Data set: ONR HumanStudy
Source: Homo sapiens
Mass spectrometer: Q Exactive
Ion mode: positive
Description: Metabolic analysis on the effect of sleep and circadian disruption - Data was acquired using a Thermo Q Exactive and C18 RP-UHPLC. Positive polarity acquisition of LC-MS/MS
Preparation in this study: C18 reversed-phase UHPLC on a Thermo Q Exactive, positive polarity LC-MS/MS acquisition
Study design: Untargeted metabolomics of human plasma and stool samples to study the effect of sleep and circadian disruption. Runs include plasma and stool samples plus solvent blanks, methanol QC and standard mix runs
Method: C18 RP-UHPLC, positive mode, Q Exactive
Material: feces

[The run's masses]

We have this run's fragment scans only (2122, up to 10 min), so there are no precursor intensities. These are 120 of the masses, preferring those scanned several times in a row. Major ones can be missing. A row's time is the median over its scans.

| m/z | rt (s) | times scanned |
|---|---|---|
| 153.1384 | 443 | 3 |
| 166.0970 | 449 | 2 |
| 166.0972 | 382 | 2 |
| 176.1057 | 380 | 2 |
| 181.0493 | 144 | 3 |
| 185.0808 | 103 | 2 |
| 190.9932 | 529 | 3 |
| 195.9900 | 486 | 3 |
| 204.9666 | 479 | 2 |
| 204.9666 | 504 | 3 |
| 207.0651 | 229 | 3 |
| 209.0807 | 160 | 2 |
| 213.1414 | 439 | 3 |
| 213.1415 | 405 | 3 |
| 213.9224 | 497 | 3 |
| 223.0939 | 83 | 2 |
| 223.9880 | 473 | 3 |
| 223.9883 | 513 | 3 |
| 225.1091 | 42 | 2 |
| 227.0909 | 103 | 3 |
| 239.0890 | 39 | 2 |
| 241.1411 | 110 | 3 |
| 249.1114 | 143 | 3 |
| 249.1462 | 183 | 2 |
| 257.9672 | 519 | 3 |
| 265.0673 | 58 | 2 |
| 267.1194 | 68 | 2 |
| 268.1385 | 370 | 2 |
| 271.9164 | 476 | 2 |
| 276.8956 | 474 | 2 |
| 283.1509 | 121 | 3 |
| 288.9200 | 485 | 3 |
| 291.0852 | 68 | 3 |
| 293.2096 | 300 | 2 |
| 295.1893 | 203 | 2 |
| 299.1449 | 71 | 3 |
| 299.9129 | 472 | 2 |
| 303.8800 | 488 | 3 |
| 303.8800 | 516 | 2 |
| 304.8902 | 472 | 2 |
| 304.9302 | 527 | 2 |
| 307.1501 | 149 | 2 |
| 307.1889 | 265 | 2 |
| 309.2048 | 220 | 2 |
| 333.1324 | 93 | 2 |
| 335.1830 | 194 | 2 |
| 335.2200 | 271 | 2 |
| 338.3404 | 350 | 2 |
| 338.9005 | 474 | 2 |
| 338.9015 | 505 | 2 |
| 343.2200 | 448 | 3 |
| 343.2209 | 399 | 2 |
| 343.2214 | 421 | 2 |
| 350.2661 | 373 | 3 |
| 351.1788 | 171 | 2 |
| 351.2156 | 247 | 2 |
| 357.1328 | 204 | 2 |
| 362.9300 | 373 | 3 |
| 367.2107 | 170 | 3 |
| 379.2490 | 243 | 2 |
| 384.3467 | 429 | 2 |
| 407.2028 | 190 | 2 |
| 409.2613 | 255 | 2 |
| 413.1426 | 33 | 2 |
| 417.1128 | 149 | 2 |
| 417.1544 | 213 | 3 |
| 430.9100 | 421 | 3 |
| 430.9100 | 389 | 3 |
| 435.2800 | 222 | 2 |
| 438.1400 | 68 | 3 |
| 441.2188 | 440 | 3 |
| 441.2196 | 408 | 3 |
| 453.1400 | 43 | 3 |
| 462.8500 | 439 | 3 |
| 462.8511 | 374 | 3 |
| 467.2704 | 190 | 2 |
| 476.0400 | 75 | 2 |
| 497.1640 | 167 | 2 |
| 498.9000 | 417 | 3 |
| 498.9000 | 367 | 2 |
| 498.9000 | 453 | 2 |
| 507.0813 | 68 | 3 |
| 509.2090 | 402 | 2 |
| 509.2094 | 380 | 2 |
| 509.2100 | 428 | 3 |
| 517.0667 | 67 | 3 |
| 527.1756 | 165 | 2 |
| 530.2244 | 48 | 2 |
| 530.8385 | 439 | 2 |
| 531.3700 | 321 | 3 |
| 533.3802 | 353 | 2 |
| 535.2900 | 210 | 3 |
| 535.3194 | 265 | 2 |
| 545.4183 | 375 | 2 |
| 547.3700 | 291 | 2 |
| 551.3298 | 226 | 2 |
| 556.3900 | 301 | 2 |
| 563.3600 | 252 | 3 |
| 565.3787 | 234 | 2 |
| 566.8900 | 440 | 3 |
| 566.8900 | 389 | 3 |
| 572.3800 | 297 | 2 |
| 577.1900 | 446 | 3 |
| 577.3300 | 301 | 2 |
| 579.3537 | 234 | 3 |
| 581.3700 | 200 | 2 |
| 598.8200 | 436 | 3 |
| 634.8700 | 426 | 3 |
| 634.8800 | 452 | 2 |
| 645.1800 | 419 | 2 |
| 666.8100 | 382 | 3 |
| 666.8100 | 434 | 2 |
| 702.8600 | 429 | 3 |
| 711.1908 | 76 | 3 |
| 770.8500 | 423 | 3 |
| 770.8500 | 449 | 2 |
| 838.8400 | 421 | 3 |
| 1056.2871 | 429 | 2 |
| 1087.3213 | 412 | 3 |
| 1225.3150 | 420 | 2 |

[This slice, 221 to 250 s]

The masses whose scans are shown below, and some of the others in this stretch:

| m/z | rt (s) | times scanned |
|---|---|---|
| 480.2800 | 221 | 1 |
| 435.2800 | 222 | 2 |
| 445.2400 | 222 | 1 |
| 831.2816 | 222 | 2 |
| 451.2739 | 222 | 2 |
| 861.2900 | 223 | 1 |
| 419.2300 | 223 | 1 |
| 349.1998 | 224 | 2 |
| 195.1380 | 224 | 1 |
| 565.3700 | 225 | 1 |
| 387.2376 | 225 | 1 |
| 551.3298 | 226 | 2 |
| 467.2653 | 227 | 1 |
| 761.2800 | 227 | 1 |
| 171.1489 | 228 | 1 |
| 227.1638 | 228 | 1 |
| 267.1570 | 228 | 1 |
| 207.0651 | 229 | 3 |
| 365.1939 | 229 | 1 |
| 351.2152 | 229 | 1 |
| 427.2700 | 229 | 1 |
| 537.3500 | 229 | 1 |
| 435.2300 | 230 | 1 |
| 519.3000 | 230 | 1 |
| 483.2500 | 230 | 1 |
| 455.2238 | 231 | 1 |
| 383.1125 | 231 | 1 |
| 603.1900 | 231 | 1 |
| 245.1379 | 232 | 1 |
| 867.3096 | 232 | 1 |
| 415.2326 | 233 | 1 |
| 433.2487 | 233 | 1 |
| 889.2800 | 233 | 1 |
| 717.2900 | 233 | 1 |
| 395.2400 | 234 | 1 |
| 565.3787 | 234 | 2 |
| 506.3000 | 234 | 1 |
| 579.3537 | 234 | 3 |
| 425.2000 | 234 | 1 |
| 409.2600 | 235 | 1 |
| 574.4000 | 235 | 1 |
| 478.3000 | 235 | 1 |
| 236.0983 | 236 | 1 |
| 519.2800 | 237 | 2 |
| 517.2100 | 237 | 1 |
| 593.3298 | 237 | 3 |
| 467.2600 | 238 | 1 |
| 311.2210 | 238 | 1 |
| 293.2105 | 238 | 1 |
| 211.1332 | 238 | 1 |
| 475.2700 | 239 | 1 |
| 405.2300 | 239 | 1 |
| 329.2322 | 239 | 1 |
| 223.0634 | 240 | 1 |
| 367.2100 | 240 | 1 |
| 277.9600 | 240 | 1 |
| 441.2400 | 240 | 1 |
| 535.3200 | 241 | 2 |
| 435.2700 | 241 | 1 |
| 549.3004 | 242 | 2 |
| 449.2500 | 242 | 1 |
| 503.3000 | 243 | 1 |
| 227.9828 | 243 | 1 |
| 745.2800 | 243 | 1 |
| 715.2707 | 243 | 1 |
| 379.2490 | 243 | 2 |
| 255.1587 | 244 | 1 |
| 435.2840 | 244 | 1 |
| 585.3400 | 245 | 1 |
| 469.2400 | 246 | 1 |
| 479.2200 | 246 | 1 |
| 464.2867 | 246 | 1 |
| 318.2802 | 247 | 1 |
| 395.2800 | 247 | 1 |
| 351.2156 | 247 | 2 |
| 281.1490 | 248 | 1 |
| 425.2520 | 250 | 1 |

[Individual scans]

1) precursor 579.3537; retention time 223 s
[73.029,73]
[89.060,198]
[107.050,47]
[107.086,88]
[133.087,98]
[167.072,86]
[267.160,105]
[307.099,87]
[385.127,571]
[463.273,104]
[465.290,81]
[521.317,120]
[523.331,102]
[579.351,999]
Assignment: Low-mass fragments fit 107.086 C8H11+, 89.060 C4H9O2+, 73.029 C3H5O2+. Commonly read as 89.060 (polyethylene glycol unit), though other structures fit. Formula: undetermined. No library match.

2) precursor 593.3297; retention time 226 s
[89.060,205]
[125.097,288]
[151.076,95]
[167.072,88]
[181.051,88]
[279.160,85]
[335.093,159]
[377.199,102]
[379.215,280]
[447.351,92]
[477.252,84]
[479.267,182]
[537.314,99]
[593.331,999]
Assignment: Best ion formula, uncertain: C33H45N4O6+. Likely class: Tetrapyrroles and derivatives. A better scan would help confirm this.
Structure candidates for C33H44N4O6 [M+H]+, most likely first: CCC1=C(C)C(Cc2[nH]c(C=C3N=C(CC4NC(=O)C(C)C4CC)C(C)=C3CCC(=O)O)c(CCC(=O)O)c2C)NC1=O (in silico): 11%; other: 89%

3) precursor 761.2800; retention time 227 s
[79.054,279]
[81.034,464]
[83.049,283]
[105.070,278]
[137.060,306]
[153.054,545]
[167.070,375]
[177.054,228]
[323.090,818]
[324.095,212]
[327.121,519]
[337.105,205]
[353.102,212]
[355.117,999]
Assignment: Best ion formula, uncertain: C41H45O14+. A better scan would help confirm this.

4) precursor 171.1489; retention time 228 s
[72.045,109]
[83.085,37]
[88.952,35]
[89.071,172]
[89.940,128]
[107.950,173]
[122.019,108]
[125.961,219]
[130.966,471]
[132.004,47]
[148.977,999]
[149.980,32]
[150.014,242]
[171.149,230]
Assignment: Best ion formula, uncertain: C9H19N2O+. Much of the strong signal is not assigned to this ion.

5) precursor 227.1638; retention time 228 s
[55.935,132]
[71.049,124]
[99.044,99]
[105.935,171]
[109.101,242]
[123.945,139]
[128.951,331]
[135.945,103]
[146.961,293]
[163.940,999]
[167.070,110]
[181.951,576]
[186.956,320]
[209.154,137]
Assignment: Losses from the precursor: H2O to 209.154. Best ion formula, uncertain: C13H23O3+. Much of the strong signal is not assigned to this ion.

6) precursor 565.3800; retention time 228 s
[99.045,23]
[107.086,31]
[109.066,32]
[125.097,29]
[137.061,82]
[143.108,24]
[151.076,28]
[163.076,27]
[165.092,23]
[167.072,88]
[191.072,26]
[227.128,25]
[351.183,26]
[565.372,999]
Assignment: Low-mass fragments fit 165.092 C10H13O2+, 143.108 C8H15O2+, 125.097 C8H13O+, 109.066 C7H9O+, 107.086 C8H11+. Formula: undetermined. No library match.

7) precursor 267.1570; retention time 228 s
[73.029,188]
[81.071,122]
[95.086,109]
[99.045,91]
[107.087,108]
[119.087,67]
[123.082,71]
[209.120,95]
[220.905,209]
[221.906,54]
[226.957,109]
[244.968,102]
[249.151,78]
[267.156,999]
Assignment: Low-mass fragments fit 95.086 C7H11+, 81.071 C6H9+, 73.029 C3H5O2+. Formula: undetermined. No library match.

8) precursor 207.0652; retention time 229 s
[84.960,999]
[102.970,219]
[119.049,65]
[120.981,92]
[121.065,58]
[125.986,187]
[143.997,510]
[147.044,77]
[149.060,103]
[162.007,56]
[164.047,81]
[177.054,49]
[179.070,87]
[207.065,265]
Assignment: Best ion formula, uncertain: C11H11O4+. Much of the strong signal is not assigned to this ion.

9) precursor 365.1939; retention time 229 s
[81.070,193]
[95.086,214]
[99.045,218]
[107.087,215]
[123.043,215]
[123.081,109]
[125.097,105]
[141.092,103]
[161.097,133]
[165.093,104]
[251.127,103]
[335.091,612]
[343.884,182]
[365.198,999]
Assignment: Best ion formula, uncertain: C20H29O6+. A better scan would help confirm this.

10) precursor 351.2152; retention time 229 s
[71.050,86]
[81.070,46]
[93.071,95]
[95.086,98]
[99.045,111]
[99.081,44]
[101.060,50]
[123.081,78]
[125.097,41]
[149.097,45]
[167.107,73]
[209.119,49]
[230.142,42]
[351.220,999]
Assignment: Low-mass fragments fit 149.097 C10H13O+, 95.086 C7H11+, 93.071 C7H9+, 81.070 C6H9+, 71.050 C4H7O+. Formula: undetermined. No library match.

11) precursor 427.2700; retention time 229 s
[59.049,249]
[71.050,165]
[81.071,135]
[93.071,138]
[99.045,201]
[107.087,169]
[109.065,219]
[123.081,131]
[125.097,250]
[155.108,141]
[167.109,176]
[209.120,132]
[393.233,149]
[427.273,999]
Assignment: Low-mass fragments fit 107.087 C8H11+, 99.045 C5H7O2+, 93.071 C7H9+, 71.050 C4H7O+, 59.049 C3H7O+. Formula: undetermined. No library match.

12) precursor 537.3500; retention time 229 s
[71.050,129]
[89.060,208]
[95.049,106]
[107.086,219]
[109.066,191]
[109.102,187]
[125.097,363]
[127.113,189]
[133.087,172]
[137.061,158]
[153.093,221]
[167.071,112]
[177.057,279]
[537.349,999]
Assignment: Low-mass fragments fit 109.102 C8H13+, 109.066 C7H9O+, 107.086 C8H11+, 89.060 C4H9O2+. Commonly read as 89.060 (polyethylene glycol unit), though other structures fit. Formula: undetermined. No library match.

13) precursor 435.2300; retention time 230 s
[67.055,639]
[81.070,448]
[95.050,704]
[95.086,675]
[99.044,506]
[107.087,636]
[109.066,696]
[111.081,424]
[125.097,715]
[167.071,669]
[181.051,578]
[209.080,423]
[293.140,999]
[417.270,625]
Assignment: Low-mass fragments fit 125.097 C8H13O+, 107.087 C8H11+, 95.086 C7H11+, 95.050 C6H7O+, 67.055 C5H7+. Formula: undetermined. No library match.

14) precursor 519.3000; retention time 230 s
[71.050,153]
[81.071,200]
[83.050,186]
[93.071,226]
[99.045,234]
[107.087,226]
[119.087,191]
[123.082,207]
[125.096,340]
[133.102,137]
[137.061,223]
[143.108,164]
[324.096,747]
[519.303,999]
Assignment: Low-mass fragments fit 119.087 C9H11+, 107.087 C8H11+, 99.045 C5H7O2+, 93.071 C7H9+, 81.071 C6H9+. Formula: undetermined. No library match.

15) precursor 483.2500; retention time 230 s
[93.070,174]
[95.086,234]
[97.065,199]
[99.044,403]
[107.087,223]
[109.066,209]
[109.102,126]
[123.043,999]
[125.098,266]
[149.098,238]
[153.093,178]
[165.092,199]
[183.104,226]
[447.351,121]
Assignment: Low-mass fragments fit 165.092 C10H13O2+, 109.066 C7H9O+, 107.087 C8H11+, 95.086 C7H11+, 93.070 C7H9+. Formula: undetermined. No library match.

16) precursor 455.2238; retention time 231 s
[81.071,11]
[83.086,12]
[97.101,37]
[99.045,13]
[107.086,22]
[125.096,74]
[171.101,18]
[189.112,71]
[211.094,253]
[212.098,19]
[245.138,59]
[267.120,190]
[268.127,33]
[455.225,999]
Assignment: Best ion formula, uncertain: C21H36NaO9+.

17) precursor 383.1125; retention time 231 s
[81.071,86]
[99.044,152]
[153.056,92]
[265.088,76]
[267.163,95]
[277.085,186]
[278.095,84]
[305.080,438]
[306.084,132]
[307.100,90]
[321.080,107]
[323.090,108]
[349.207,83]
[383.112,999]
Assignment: Losses from the precursor: C2H4O2 to 323.090. Ion C21H19O7+, likely [M+H]+ of C21H18O7; structure open.

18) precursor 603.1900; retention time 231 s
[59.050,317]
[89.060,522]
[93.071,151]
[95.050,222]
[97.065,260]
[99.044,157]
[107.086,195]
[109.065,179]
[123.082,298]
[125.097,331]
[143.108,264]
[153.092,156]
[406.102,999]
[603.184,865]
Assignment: Low-mass fragments fit 125.097 C8H13O+, 123.082 C8H11O+, 97.065 C6H9O+, 89.060 C4H9O2+, 59.050 C3H7O+. Commonly read as 89.060 (polyethylene glycol unit), though other structures fit. Formula: undetermined. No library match.

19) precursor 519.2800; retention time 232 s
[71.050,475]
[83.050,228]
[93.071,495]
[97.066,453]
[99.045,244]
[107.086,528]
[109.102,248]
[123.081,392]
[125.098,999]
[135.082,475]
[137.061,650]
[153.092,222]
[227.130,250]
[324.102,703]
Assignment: Low-mass fragments fit 109.102 C8H13+, 107.086 C8H11+, 97.066 C6H9O+, 93.071 C7H9+, 71.050 C4H7O+. Formula: undetermined. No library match.

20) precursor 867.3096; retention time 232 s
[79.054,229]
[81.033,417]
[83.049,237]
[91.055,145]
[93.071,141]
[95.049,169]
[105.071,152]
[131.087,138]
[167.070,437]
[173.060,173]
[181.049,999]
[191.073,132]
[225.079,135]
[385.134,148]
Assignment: Ion C44H51O18+, likely [M+H]+ of C44H50O18; structure open. A better scan would help confirm this.
Structure candidates for C44H50O18 [M+H]+, most likely first: COc1cc(C(=O)C(CO)Oc2c(OC)cc(C3OCC4C(c5cc(OC)c(OC(CO)C(=O)c6cc(OC)c(O)c(OC)c6)c(OC)c5)OCC34)cc2OC)cc(OC)c1O (in silico): 10%; other: 90%

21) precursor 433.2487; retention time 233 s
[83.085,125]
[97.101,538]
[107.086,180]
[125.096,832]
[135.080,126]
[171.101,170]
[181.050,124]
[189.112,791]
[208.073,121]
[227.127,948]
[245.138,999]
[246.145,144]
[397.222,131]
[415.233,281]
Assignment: Likely magnesium adduct ion: MgC18H39N3O5S+.

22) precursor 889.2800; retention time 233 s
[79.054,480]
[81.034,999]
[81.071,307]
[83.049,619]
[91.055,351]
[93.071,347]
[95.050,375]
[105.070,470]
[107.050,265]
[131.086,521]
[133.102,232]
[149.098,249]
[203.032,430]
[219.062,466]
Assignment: Low-mass fragments fit 131.086 C10H11+, 105.070 C8H9+, 95.050 C6H7O+, 91.055 C7H7+, 79.054 C6H7+. Commonly read as 91.055 (benzyl or tropylium), though other structures fit. Formula: undetermined. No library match.

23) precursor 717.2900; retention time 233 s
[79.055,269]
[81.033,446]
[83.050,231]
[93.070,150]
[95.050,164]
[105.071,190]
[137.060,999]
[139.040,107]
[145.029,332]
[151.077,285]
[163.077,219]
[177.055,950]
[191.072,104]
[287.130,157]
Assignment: Ion C40H45O12+, likely [M+H]+ of C40H44O12; structure open.

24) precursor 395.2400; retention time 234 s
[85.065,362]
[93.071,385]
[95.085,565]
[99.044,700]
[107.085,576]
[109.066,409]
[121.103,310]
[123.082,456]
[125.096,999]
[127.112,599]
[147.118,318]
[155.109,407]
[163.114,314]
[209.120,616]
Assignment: Low-mass fragments fit 123.082 C8H11O+, 109.066 C7H9O+, 107.085 C8H11+, 95.085 C7H11+, 93.071 C7H9+. Formula: undetermined. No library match.

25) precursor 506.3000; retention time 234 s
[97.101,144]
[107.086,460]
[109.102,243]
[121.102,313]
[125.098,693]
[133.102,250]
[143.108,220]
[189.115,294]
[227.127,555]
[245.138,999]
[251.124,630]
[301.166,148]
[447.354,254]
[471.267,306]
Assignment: Best ion formula, uncertain: C24H44NO10+. A better scan would help confirm this.

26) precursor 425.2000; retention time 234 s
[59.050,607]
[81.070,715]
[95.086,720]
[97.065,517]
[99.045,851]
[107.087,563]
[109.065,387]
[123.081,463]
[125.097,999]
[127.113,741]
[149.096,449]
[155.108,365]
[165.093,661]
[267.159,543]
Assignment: Low-mass fragments fit 125.097 C8H13O+, 99.045 C5H7O2+, 95.086 C7H11+, 81.070 C6H9+, 59.050 C3H7O+. Formula: undetermined. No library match.

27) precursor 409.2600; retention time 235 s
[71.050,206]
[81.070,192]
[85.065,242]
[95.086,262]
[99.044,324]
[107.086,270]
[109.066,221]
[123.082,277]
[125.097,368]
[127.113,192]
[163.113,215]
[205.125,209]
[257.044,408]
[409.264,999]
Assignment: Low-mass fragments fit 123.082 C8H11O+, 109.066 C7H9O+, 107.086 C8H11+, 95.086 C7H11+, 85.065 C5H9O+. Formula: undetermined. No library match.

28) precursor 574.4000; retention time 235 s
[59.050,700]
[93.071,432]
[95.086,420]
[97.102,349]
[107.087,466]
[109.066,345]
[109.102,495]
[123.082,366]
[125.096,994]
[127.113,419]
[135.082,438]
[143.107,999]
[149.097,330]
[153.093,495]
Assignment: Low-mass fragments fit 109.102 C8H13+, 107.087 C8H11+, 95.086 C7H11+, 93.071 C7H9+, 59.050 C3H7O+. Formula: undetermined. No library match.

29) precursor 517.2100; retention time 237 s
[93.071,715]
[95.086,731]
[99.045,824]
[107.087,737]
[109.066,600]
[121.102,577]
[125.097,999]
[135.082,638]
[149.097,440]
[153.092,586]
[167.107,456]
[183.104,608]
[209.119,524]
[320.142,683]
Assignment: Low-mass fragments fit 109.066 C7H9O+, 107.087 C8H11+, 99.045 C5H7O2+, 95.086 C7H11+, 93.071 C7H9+. Formula: undetermined. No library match.

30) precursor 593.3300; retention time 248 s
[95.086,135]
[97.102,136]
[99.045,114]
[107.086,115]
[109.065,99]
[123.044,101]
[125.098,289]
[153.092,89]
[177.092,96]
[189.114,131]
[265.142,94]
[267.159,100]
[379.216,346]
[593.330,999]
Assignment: Ion C33H45N4O6+, likely [M+H]+ of C33H44N4O6; structure open. A better scan would help confirm this.
Structure candidates for C33H44N4O6 [M+H]+, most likely first: Urobilinogen, CCC1=C(C)C(Cc2[nH]c(Cc3[nH]c(CC4NC(=O)C(C)=C4CC)c(C)c3CCC(=O)O)c(CCC(=O)O)c2C)NC1=O: 34%; other: 66%

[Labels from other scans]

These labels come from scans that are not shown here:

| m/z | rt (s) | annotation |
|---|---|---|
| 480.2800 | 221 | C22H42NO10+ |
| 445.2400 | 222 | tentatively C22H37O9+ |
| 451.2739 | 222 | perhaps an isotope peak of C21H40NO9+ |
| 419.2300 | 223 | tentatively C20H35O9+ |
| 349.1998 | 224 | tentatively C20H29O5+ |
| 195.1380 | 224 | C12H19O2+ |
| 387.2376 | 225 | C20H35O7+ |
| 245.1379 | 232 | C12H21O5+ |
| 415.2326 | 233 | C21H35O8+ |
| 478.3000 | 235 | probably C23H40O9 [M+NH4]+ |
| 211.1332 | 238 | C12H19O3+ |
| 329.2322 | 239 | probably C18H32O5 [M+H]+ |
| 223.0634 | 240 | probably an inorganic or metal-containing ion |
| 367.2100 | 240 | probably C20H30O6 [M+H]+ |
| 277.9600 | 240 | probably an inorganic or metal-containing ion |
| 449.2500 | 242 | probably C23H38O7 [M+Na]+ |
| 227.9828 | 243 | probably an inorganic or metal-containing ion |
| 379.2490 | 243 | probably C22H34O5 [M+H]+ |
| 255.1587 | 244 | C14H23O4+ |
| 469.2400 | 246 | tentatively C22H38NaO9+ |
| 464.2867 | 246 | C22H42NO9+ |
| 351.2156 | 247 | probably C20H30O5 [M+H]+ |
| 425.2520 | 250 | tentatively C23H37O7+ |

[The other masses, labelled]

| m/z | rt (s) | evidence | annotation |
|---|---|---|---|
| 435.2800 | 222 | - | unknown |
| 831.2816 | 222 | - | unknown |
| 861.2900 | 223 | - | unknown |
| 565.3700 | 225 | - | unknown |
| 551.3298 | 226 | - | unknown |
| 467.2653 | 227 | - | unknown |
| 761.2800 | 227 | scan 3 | tentatively C41H45O14+ |
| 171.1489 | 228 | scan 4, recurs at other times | tentatively C9H19N2O+ (the spectrum may be mixed) (perhaps background, or a peak's tail) |
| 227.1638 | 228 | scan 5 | tentatively C13H23O3+ (the spectrum may be mixed) |
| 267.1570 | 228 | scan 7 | unknown |
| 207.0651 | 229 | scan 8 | tentatively C11H11O4+ (the spectrum may be mixed) |
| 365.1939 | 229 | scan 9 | tentatively C20H29O6+ |
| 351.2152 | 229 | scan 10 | unknown |
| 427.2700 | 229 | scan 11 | unknown |
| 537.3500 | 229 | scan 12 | unknown |
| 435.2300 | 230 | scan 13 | unknown |
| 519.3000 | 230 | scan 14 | unknown |
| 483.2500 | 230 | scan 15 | unknown |
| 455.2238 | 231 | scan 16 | tentatively C21H36NaO9+ |
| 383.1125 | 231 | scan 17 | probably C21H18O7 [M+H]+ |
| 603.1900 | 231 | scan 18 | unknown |
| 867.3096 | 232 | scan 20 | probably C44H50O18 [M+H]+ |
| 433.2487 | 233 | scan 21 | probably a magnesium adduct ion |
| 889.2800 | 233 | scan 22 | unknown |
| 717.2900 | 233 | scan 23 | probably C40H44O12 [M+H]+ |
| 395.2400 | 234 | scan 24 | unknown |
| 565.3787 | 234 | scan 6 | unknown |
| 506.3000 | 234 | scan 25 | tentatively C24H44NO10+ |
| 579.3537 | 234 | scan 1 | unknown |
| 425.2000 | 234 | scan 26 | unknown |
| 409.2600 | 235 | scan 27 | unknown |
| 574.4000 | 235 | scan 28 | unknown |
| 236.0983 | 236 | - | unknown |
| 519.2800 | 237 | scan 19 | unknown |
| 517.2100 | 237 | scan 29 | unknown |
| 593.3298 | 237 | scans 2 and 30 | probably C33H44N4O6 [M+H]+ |
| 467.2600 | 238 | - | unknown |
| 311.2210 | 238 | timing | probably [M+H-H2O]+ of the molecule that gives 329.2322 (C18H32O5) |
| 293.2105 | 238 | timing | probably [M+H-2H2O]+ of the molecule that gives 329.2322 (C18H32O5) |
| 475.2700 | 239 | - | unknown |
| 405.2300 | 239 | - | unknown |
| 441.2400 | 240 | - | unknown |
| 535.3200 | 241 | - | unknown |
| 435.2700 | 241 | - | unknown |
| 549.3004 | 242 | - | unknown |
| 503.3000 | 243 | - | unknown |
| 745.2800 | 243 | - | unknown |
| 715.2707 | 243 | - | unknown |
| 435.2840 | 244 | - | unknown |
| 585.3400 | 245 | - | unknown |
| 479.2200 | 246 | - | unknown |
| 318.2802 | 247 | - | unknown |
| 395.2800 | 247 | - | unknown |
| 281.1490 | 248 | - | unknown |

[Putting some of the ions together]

- At 239 s, 3 masses probably come from one molecule, C18H32O5: 329.2322 [M+H]+, 311.2210 [M+H-H2O]+ and 293.2105 [M+H-2H2O]+.